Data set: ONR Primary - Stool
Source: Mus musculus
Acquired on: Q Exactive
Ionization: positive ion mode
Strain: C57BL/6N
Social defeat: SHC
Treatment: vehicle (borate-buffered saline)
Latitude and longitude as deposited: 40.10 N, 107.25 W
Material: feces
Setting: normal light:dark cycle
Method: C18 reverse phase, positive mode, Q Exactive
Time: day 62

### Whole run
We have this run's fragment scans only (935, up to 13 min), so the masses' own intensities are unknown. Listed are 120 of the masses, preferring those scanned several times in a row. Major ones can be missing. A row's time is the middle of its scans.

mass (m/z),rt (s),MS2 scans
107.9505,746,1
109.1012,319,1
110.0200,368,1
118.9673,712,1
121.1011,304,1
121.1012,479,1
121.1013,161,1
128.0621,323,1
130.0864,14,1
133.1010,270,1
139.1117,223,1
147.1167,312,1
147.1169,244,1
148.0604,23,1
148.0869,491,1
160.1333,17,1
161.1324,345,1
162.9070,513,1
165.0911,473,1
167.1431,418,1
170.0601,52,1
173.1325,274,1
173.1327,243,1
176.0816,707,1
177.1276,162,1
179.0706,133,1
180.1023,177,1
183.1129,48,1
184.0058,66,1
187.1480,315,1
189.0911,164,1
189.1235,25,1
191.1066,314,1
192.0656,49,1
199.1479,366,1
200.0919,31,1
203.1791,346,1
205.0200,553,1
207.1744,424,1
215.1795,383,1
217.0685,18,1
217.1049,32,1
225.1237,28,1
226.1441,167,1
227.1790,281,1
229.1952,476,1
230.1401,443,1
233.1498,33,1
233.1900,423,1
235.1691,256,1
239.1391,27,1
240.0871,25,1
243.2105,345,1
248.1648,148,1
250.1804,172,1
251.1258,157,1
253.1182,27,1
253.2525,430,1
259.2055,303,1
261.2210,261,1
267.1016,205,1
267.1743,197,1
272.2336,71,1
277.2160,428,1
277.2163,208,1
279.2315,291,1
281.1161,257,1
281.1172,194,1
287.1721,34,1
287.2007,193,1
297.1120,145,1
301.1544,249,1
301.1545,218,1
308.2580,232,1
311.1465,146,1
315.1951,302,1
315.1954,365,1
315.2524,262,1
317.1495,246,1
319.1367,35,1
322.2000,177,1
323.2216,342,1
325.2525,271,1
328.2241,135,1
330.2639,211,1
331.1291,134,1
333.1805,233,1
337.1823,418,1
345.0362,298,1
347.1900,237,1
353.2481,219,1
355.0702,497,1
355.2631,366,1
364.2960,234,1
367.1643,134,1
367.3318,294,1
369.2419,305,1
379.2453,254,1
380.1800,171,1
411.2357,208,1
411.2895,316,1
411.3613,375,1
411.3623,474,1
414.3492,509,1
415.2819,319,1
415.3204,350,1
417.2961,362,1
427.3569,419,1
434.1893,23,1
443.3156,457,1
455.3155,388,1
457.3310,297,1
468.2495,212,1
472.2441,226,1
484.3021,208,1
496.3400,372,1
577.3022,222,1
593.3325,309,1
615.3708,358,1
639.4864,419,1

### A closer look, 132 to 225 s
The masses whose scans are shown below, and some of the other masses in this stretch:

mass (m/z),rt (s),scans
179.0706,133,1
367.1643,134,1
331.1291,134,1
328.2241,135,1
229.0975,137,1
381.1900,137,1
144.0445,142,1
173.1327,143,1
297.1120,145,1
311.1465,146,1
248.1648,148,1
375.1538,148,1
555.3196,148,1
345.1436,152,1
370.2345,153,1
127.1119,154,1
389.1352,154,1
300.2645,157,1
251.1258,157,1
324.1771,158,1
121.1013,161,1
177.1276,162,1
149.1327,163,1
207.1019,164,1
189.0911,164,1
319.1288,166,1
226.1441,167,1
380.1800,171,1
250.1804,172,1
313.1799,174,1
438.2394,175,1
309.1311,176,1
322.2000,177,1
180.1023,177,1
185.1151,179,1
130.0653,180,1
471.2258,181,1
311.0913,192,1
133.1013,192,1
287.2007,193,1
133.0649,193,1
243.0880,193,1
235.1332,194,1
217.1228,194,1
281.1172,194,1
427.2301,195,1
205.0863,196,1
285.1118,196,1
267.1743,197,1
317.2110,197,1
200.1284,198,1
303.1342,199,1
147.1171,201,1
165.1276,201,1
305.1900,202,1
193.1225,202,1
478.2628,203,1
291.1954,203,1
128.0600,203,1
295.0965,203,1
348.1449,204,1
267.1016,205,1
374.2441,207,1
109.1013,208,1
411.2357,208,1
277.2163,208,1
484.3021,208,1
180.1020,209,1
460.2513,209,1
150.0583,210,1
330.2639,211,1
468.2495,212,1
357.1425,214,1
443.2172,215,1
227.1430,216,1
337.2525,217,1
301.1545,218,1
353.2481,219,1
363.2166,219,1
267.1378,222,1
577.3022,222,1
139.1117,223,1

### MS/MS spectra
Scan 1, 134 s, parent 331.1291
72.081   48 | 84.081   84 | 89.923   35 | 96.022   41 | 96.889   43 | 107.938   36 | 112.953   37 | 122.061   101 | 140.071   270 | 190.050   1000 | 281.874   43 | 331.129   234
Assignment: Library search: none. Candidate ion formulas, none certain: C17H19N2O5+ 0.84. The first would be C17H18N2O5 as [M+H]+. Under C17H19N2O5+: assigned ions: 190.050 C10H8NO3+, 140.071 C7H10NO2+, 122.061 C7H8NO+, 84.081 C5H10N+, 72.081 C4H10N+.

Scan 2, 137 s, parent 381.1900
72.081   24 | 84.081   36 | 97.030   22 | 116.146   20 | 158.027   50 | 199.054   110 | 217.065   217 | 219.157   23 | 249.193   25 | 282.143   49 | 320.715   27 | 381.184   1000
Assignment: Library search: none. No confident formula. By mass alone: 84.081 C5H10N+, 72.081 C4H10N+. Often a marker: 84.081 (lysine or pipecolate immonium); isomers are possible.

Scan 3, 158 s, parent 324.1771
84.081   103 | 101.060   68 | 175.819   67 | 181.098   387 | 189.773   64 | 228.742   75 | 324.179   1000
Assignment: Ion formula C15H27NNaO5+; adduct and structure open. This ion alone may not settle the call.

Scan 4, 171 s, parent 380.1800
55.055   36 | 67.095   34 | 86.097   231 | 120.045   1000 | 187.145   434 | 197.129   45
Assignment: Best ion formula, uncertain: C18H26N3O6+. (p = 0.51).
Peak formulas, by exact mass:
  197.129 C10H17N2O2+
  187.145 C9H19N2O2+
  120.045 C7H6NO+
  86.097 C5H12N+

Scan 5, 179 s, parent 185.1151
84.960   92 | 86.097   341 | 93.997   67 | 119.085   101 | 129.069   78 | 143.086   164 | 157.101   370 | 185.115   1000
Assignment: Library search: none. No confident formula.

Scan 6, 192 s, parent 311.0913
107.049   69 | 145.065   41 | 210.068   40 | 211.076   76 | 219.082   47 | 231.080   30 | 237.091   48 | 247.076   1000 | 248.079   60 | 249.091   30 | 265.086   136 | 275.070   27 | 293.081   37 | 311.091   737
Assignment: C18H15O5+; most likely C18H14O5 as [M+H]+. No structure assigned. (p = 0.97).
Peak formulas, by exact mass:
  311.091 precursor
  265.086 C17H13O3+
  247.076 C17H11O2+
  237.091 C16H13O2+
  211.076 C14H11O2+
  145.065 C10H9O+
  107.049 C7H7O+

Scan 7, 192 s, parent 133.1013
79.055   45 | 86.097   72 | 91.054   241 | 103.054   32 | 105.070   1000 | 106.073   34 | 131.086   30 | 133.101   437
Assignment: Ion formula C10H13+; adduct and structure open. (p = 1.00).
Peak formulas, by exact mass:
  133.101 precursor
  105.070 C8H9+
  91.054 C7H7+
  79.055 C6H7+

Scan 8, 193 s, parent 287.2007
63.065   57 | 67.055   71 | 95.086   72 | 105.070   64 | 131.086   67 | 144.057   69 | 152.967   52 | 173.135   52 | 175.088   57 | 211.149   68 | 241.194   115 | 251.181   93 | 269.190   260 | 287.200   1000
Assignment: Ion formula C19H27O2+; adduct and structure open. (p = 0.99).
Candidates for C19H26O2 [M+H]+, with the chance of each:
  CC12CC=C3C(CCC45CC(O)CCC34C5)C1CCC2=O, p=0.10
  CC1C=C2CC(=O)CCC2C2CCC3(C)C(=O)CCC3C12, p=0.03
  CC12CCC3C(CCC4CCCC(=O)C43C)C1=CC=C2O, p=0.03
  other, p=0.84
Peak formulas, by exact mass:
  287.200 precursor
  269.190 C19H25O+
  241.194 C18H25+
  211.149 C16H19+
  144.057 C10H8O+•
  131.086 C10H11+
  105.070 C8H9+
  95.086 C7H11+
  67.055 C5H7+

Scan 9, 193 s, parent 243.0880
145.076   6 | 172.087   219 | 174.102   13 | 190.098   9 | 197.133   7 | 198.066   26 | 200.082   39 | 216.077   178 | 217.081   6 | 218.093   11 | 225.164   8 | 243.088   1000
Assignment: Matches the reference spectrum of lumichrome. Formula C12H10N4O2, ion [M+H]+, structure Cc1cc2nc3nc(O)nc(O)c3nc2cc1C.
Peak formulas, by exact mass:
  243.088 precursor
  216.077 C11H10N3O2+
  200.082 C11H10N3O+
  198.066 C11H8N3O+
  172.087 C10H10N3+

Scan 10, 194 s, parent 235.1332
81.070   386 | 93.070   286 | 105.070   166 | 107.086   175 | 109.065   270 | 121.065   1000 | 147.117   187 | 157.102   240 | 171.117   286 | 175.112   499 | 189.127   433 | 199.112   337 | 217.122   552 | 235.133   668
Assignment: Ion formula C14H19O3+; adduct and structure open. (p = 1.00).
Peak formulas, by exact mass:
  235.133 precursor
  217.122 C14H17O2+
  199.112 C14H15O+
  189.127 C13H17O+
  175.112 C12H15O+
  171.117 C13H15+
  157.102 C12H13+
  147.117 C11H15+
  121.065 C8H9O+
  109.065 C7H9O+
  107.086 C8H11+
  105.070 C8H9+
  93.070 C7H9+
  81.070 C6H9+

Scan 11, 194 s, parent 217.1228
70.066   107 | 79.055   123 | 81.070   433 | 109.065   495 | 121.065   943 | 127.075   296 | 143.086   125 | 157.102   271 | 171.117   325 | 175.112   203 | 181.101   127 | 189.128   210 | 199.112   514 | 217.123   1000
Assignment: Formula only (level 4): ion C14H17O2+; adduct uncertain.
Peak formulas, by exact mass:
  217.123 precursor
  199.112 C14H15O+
  189.128 C13H17O+
  181.101 C14H13+
  175.112 C12H15O+
  171.117 C13H15+
  157.102 C12H13+
  143.086 C11H11+
  127.075 C7H11O2+
  121.065 C8H9O+
  109.065 C7H9O+
  81.070 C6H9+
  79.055 C6H7+

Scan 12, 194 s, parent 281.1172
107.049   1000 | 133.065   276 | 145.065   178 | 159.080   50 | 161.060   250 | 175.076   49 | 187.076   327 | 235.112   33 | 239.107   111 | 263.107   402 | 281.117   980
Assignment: Ion formula C18H17O3+; adduct and structure open. (p = 1.00).
Peak formulas, by exact mass:
  281.117 precursor
  263.107 C18H15O2+
  239.107 C16H15O2+
  187.076 C12H11O2+
  175.076 C11H11O2+
  161.060 C10H9O2+
  159.080 C11H11O+
  145.065 C10H9O+
  133.065 C9H9O+
  107.049 C7H7O+

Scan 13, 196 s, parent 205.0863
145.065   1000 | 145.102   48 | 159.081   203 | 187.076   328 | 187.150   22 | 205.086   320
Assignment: Ion formula C12H13O3+; adduct and structure open. (p = 1.00).
Peak formulas, by exact mass:
  205.086 precursor
  187.076 C12H11O2+
  159.081 C11H11O+
  145.065 C10H9O+

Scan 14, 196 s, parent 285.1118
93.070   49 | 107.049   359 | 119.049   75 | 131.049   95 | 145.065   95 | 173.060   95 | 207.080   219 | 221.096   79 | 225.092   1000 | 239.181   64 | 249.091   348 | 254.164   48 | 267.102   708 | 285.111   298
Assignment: C17H17O4+; most likely C17H16O4 as [M+H]+. No structure assigned. (p = 0.95).
Peak formulas, by exact mass:
  285.111 precursor
  267.102 C17H15O3+
  249.091 C17H13O2+
  225.092 C15H13O2+
  221.096 C16H13O+
  207.080 C15H11O+
  173.060 C11H9O2+
  145.065 C10H9O+
  131.049 C9H7O+
  119.049 C8H7O+
  107.049 C7H7O+
  93.070 C7H9+

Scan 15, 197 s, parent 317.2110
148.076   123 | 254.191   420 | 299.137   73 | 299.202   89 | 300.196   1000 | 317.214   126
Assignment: C20H29O3+; most likely C20H28O3 as [M+H]+. No structure assigned. Much of the strong signal is not assigned to this ion.

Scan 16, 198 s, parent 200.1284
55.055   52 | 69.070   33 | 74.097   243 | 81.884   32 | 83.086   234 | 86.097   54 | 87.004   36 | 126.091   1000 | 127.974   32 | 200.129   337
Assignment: Ion formula C10H18NO3+; adduct and structure open. (p = 1.00).
Peak formulas, by exact mass:
  200.129 precursor
  126.091 C7H12NO+
  86.097 C5H12N+
  83.086 C6H11+
  74.097 C4H12N+
  55.055 C4H7+

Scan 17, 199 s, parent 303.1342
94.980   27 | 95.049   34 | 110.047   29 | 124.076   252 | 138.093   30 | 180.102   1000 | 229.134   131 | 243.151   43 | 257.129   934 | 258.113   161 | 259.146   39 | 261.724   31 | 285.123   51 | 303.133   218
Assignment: C16H19N2O4+; most likely C16H18N2O4 as [M+H]+. No structure assigned. (p = 0.92).
Candidates for C16H18N2O4 [M+H]+, with the chance of each:
  C=CC1=C(C)C(=CC2=C(C)C(CCC(=O)O)C(=O)N2)NC1=O, p=0.17
  other, p=0.83
Peak formulas, by exact mass:
  303.133 precursor
  285.123 C16H17N2O3+
  258.113 C15H16NO3+
  257.129 C15H17N2O2+
  229.134 C14H17N2O+
  180.102 C10H14NO2+
  124.076 C7H10NO+

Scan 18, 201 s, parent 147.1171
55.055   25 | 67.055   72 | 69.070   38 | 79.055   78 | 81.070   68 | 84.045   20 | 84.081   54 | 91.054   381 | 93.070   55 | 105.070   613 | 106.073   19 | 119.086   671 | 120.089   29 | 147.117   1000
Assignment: Ion formula C11H15+; adduct and structure open. (p = 1.00).
Peak formulas, by exact mass:
  147.117 precursor
  119.086 C9H11+
  105.070 C8H9+
  93.070 C7H9+
  91.054 C7H7+
  81.070 C6H9+
  79.055 C6H7+
  69.070 C5H9+
  67.055 C5H7+

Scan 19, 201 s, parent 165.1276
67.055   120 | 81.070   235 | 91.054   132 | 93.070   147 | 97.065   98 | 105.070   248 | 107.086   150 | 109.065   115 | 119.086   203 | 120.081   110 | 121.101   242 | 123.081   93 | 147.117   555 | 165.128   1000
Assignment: Precursor ion composition C11H17O+; no structure assigned.
Peak formulas, by exact mass:
  165.128 precursor
  147.117 C11H15+
  123.081 C8H11O+
  121.101 C9H13+
  119.086 C9H11+
  109.065 C7H9O+
  107.086 C8H11+
  105.070 C8H9+
  97.065 C6H9O+
  93.070 C7H9+
  91.054 C7H7+
  81.070 C6H9+
  67.055 C5H7+

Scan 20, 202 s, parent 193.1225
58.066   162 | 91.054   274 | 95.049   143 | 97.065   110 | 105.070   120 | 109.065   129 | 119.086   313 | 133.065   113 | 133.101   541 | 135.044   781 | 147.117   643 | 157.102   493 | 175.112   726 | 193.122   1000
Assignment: Ion formula C12H17O2+; adduct and structure open. (p = 1.00).
Peak formulas, by exact mass:
  193.122 precursor
  175.112 C12H15O+
  157.102 C12H13+
  147.117 C11H15+
  135.044 C8H7O2+
  133.101 C10H13+
  133.065 C9H9O+
  119.086 C9H11+
  109.065 C7H9O+
  105.070 C8H9+
  97.065 C6H9O+
  95.049 C6H7O+
  91.054 C7H7+

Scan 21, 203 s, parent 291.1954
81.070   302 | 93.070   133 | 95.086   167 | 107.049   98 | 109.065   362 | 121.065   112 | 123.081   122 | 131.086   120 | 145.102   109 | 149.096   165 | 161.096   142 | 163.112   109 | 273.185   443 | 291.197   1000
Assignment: Ion formula C18H27O3+; adduct and structure open. (p = 1.00).
Peak formulas, by exact mass:
  291.197 precursor
  273.185 C18H25O2+
  163.112 C11H15O+
  161.096 C11H13O+
  149.096 C10H13O+
  145.102 C11H13+
  131.086 C10H11+
  123.081 C8H11O+
  121.065 C8H9O+
  109.065 C7H9O+
  107.049 C7H7O+
  95.086 C7H11+
  93.070 C7H9+
  81.070 C6H9+

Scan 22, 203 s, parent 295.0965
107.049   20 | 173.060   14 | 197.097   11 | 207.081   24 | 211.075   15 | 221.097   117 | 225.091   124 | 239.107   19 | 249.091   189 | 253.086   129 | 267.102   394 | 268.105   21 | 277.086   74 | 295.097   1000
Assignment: Ion formula C18H15O4+; adduct and structure open. (p = 1.00).
Peak formulas, by exact mass:
  295.097 precursor
  277.086 C18H13O3+
  267.102 C17H15O3+
  253.086 C16H13O3+
  249.091 C17H13O2+
  239.107 C16H15O2+
  225.091 C15H13O2+
  221.097 C16H13O+
  207.081 C15H11O+
  107.049 C7H7O+

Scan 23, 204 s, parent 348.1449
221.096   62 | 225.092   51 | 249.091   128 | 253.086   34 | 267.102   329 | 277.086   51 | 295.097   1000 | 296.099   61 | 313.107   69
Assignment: C18H22NO6+; most likely C18H18O6 as [M+NH4]+. No structure assigned. (p = 0.98).
Candidates for C18H18O6 [M+NH4]+, with the chance of each:
  O=C(O)CCc1ccc(O)c(-c2cc(CCC(=O)O)ccc2O)c1, p=0.09
  2,2-bis(3-hydroxyphenyl)hexanedioic acid, O=C(O)CCCC(C(=O)O)(c1cccc(O)c1)c1cccc(O)c1, p=0.04
  O=C(O)CCc1cccc(O)c1-c1c(O)cccc1CCC(=O)O (in silico), p=0.03
  other, p=0.84
Peak formulas, by exact mass:
  313.107 C18H17O5+
  295.097 C18H15O4+
  277.086 C18H13O3+
  267.102 C17H15O3+
  249.091 C17H13O2+
  225.092 C15H13O2+
  221.096 C16H13O+

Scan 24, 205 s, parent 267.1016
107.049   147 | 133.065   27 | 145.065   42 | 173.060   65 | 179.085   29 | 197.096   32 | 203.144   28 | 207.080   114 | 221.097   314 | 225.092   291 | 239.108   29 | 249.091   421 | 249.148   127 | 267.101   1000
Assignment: Ion formula C17H15O3+; adduct and structure open. (p = 1.00).
Peak formulas, by exact mass:
  267.101 precursor
  249.091 C17H13O2+
  239.108 C16H15O2+
  225.092 C15H13O2+
  221.097 C16H13O+
  207.080 C15H11O+
  197.096 C14H13O+
  179.085 C14H11+
  173.060 C11H9O2+
  145.065 C10H9O+
  133.065 C9H9O+
  107.049 C7H7O+

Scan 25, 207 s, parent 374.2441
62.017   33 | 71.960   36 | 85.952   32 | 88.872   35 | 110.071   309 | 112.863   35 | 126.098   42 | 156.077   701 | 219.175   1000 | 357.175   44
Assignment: C21H32N3O3+; most likely C21H31N3O3 as [M+H]+. No structure assigned. (p = 0.97). Class: Carboxylic acids and derivatives.
Candidates for C21H31N3O3 [M+H]+, with the chance of each:
  CC(C)(C)c1cc(CNC(Cc2cnc[nH]2)C(=O)O)cc(C(C)(C)C)c1O (in silico), p=0.20
  other, p=0.80
Peak formulas, by exact mass:
  219.175 C15H23O+
  156.077 C6H10N3O2+
  110.071 C5H8N3+

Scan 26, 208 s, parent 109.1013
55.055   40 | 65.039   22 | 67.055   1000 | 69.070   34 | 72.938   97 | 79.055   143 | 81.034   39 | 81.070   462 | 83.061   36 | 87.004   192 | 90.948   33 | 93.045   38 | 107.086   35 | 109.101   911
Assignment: Ion formula C8H13+; adduct and structure open. Possibly formed in the source. (p = 1.00).
Peak formulas, by exact mass:
  109.101 precursor
  81.070 C6H9+
  79.055 C6H7+
  67.055 C5H7+

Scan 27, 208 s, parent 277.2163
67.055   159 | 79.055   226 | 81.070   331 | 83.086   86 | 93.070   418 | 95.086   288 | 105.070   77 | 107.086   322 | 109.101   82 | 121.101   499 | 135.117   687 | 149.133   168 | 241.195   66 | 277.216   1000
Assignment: Ion formula C18H29O2+; adduct and structure open. (p = 1.00).
Peak formulas, by exact mass:
  277.216 precursor
  241.195 C18H25+
  149.133 C11H17+
  135.117 C10H15+
  121.101 C9H13+
  109.101 C8H13+
  107.086 C8H11+
  105.070 C8H9+
  95.086 C7H11+
  93.070 C7H9+
  83.086 C6H11+
  81.070 C6H9+
  79.055 C6H7+
  67.055 C5H7+

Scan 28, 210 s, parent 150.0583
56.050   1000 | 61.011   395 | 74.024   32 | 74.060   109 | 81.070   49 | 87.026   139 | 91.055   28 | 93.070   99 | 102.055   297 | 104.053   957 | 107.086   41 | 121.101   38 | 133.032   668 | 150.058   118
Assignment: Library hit: Methionine; C5H11NO2S; [M+H]+; CSCCC(N)C(=O)O. Compound class: Organic acids and derivatives / Carboxylic acids and derivatives.
Peak formulas, by exact mass:
  150.058 precursor
  133.032 C5H9O2S+
  104.053 C4H10NS+
  102.055 C4H8NO2+
  87.026 C4H7S+
  74.060 C3H8NO+
  74.024 C2H4NO2+
  61.011 C2H5S+
  56.050 C3H6N+

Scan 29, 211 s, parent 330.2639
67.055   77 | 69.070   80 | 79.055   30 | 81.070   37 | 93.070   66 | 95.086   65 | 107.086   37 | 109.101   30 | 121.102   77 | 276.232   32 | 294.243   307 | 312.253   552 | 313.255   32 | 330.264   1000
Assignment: C18H36NO4+; most likely C18H35NO4 as [M+H]+. No structure assigned. (p = 0.80).
Peak formulas, by exact mass:
  330.264 precursor
  312.253 C18H34NO3+
  294.243 C18H32NO2+
  276.232 C18H30NO+
  121.102 C9H13+
  109.101 C8H13+
  107.086 C8H11+
  95.086 C7H11+
  93.070 C7H9+
  81.070 C6H9+
  79.055 C6H7+
  69.070 C5H9+
  67.055 C5H7+

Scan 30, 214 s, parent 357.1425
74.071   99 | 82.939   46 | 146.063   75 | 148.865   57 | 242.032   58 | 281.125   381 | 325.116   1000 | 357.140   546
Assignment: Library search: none. No confident formula. Neutral losses: CH4O to 325.116. By mass alone: 74.071 C2H8N3+.

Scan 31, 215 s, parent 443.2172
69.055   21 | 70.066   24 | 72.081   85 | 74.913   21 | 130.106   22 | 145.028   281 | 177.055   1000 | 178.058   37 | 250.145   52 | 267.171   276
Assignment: Ion formula C24H31N2O6+; adduct and structure open. (p = 0.95). Class: Cinnamic acids and derivatives.
Peak formulas, by exact mass:
  267.171 C14H23N2O3+
  250.145 C14H20NO3+
  177.055 C10H9O3+
  145.028 C9H5O2+
  72.081 C4H10N+

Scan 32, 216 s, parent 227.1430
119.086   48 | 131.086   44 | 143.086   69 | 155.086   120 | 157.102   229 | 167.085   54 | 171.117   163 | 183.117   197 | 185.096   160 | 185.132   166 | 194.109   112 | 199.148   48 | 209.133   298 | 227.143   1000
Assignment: Level 3: related to the [M+H-H2O]+ ion of Dehydrocostus lactone, C=C1C(=O)OC2C1CCC(=C)C1CCC(=C)C12, with +CH2 (+14.0157 Da). That gives C16H19O+. Likely change: one more CH2 (methylated form or homolog). The scaffold is a hypothesis.
Peak formulas, by exact mass:
  227.143 precursor
  209.133 C16H17+
  199.148 C15H19+
  194.109 C15H14+•
  185.132 C14H17+
  185.096 C13H13O+
  183.117 C14H15+
  171.117 C13H15+
  167.085 C13H11+
  157.102 C12H13+
  155.086 C12H11+
  143.086 C11H11+
  131.086 C10H11+
  119.086 C9H11+

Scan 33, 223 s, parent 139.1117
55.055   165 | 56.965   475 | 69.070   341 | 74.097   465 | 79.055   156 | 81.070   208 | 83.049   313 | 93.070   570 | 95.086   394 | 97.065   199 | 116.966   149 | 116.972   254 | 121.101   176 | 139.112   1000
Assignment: Ion formula C9H15O+; adduct and structure open. (p = 1.00).
Candidates, with the chance of each:
  Trans,cis-2,6-Nonadienal, CCC=CCCC=CC=O as [M+H]+, p=0.05
  4-Hydroxynonenal, CCCCCC(O)C=CC=O as [M+H-H2O]+, p=0.05
  2-prop-2-enylcyclohexan-1-one, C=CCC1CCCCC1=O as [M+H]+, p=0.03
  other, p=0.87
Peak formulas, by exact mass:
  139.112 precursor
  121.101 C9H13+
  97.065 C6H9O+
  95.086 C7H11+
  93.070 C7H9+
  83.049 C5H7O+
  81.070 C6H9+
  79.055 C6H7+
  69.070 C5H9+
  55.055 C4H7+

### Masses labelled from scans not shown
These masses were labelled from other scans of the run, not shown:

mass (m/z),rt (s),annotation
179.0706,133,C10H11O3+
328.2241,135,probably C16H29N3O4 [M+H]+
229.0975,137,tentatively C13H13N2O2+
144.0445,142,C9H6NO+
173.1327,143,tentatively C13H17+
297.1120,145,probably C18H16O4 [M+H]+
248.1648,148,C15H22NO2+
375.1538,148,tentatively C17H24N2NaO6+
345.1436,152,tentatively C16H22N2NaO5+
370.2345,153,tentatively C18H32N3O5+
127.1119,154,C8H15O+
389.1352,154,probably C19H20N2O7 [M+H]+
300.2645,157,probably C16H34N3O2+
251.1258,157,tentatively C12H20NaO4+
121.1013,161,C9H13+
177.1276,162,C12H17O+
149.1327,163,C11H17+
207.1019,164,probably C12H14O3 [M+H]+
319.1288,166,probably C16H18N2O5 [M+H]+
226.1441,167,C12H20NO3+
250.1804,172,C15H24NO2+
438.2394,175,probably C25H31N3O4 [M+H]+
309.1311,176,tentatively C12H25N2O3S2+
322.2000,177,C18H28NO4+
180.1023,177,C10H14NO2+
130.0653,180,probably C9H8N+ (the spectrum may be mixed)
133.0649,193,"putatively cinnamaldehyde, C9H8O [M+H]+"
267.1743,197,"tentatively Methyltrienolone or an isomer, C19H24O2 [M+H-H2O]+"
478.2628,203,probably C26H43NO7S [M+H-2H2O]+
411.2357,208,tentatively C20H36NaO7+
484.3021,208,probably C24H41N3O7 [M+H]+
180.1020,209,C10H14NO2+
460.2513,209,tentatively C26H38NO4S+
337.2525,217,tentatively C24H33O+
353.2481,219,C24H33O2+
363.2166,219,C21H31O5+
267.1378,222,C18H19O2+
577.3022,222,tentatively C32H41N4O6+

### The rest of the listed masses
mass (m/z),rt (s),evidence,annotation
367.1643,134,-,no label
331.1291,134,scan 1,no label
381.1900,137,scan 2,no label
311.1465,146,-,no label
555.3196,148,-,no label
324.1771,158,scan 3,probably C15H27NNaO5+
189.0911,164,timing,probably [M+H-H2O]+ of the molecule that gives 207.1019 (C12H14O3)
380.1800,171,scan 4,tentatively C18H26N3O6+
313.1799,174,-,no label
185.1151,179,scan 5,no label
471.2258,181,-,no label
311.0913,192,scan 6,probably C18H14O5 [M+H]+
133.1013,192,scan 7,C10H13+
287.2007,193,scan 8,C19H27O2+
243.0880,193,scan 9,"putatively lumichrome, C12H10N4O2 [M+H]+"
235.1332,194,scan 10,C14H19O3+
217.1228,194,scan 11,C14H17O2+
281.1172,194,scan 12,C18H17O3+
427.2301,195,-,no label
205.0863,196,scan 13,C12H13O3+
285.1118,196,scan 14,probably C17H16O4 [M+H]+
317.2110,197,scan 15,probably C20H28O3 [M+H]+ (the spectrum may be mixed)
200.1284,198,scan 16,C10H18NO3+
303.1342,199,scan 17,probably C16H18N2O4 [M+H]+
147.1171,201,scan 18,C11H15+
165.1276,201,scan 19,C11H17O+
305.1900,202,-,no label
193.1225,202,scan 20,C12H17O2+
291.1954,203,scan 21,C18H27O3+
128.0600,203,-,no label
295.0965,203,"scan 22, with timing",probably [M+H-2H2O]+ of the molecule that gives 348.1449 (C18H18O6)
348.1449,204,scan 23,probably C18H18O6 [M+NH4]+
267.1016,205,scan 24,C17H15O3+
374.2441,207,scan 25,probably C21H31N3O3 [M+H]+
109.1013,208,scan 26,C8H13+
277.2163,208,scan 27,C18H29O2+
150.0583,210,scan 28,"putatively Methionine, C5H11NO2S [M+H]+"
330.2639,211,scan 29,probably C18H35NO4 [M+H]+
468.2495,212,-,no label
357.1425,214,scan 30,no label
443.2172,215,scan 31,C24H31N2O6+
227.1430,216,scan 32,C16H19O+
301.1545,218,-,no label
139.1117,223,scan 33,C9H15O+

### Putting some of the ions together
- At 164 s, 2 masses probably come from one molecule, C12H14O3: 207.1019 [M+H]+ and 189.0911 [M+H-H2O]+.
- At 204 s, 2 masses probably come from one molecule, C18H18O6: 348.1449 [M+NH4]+ and 295.0965 [M+H-2H2O]+.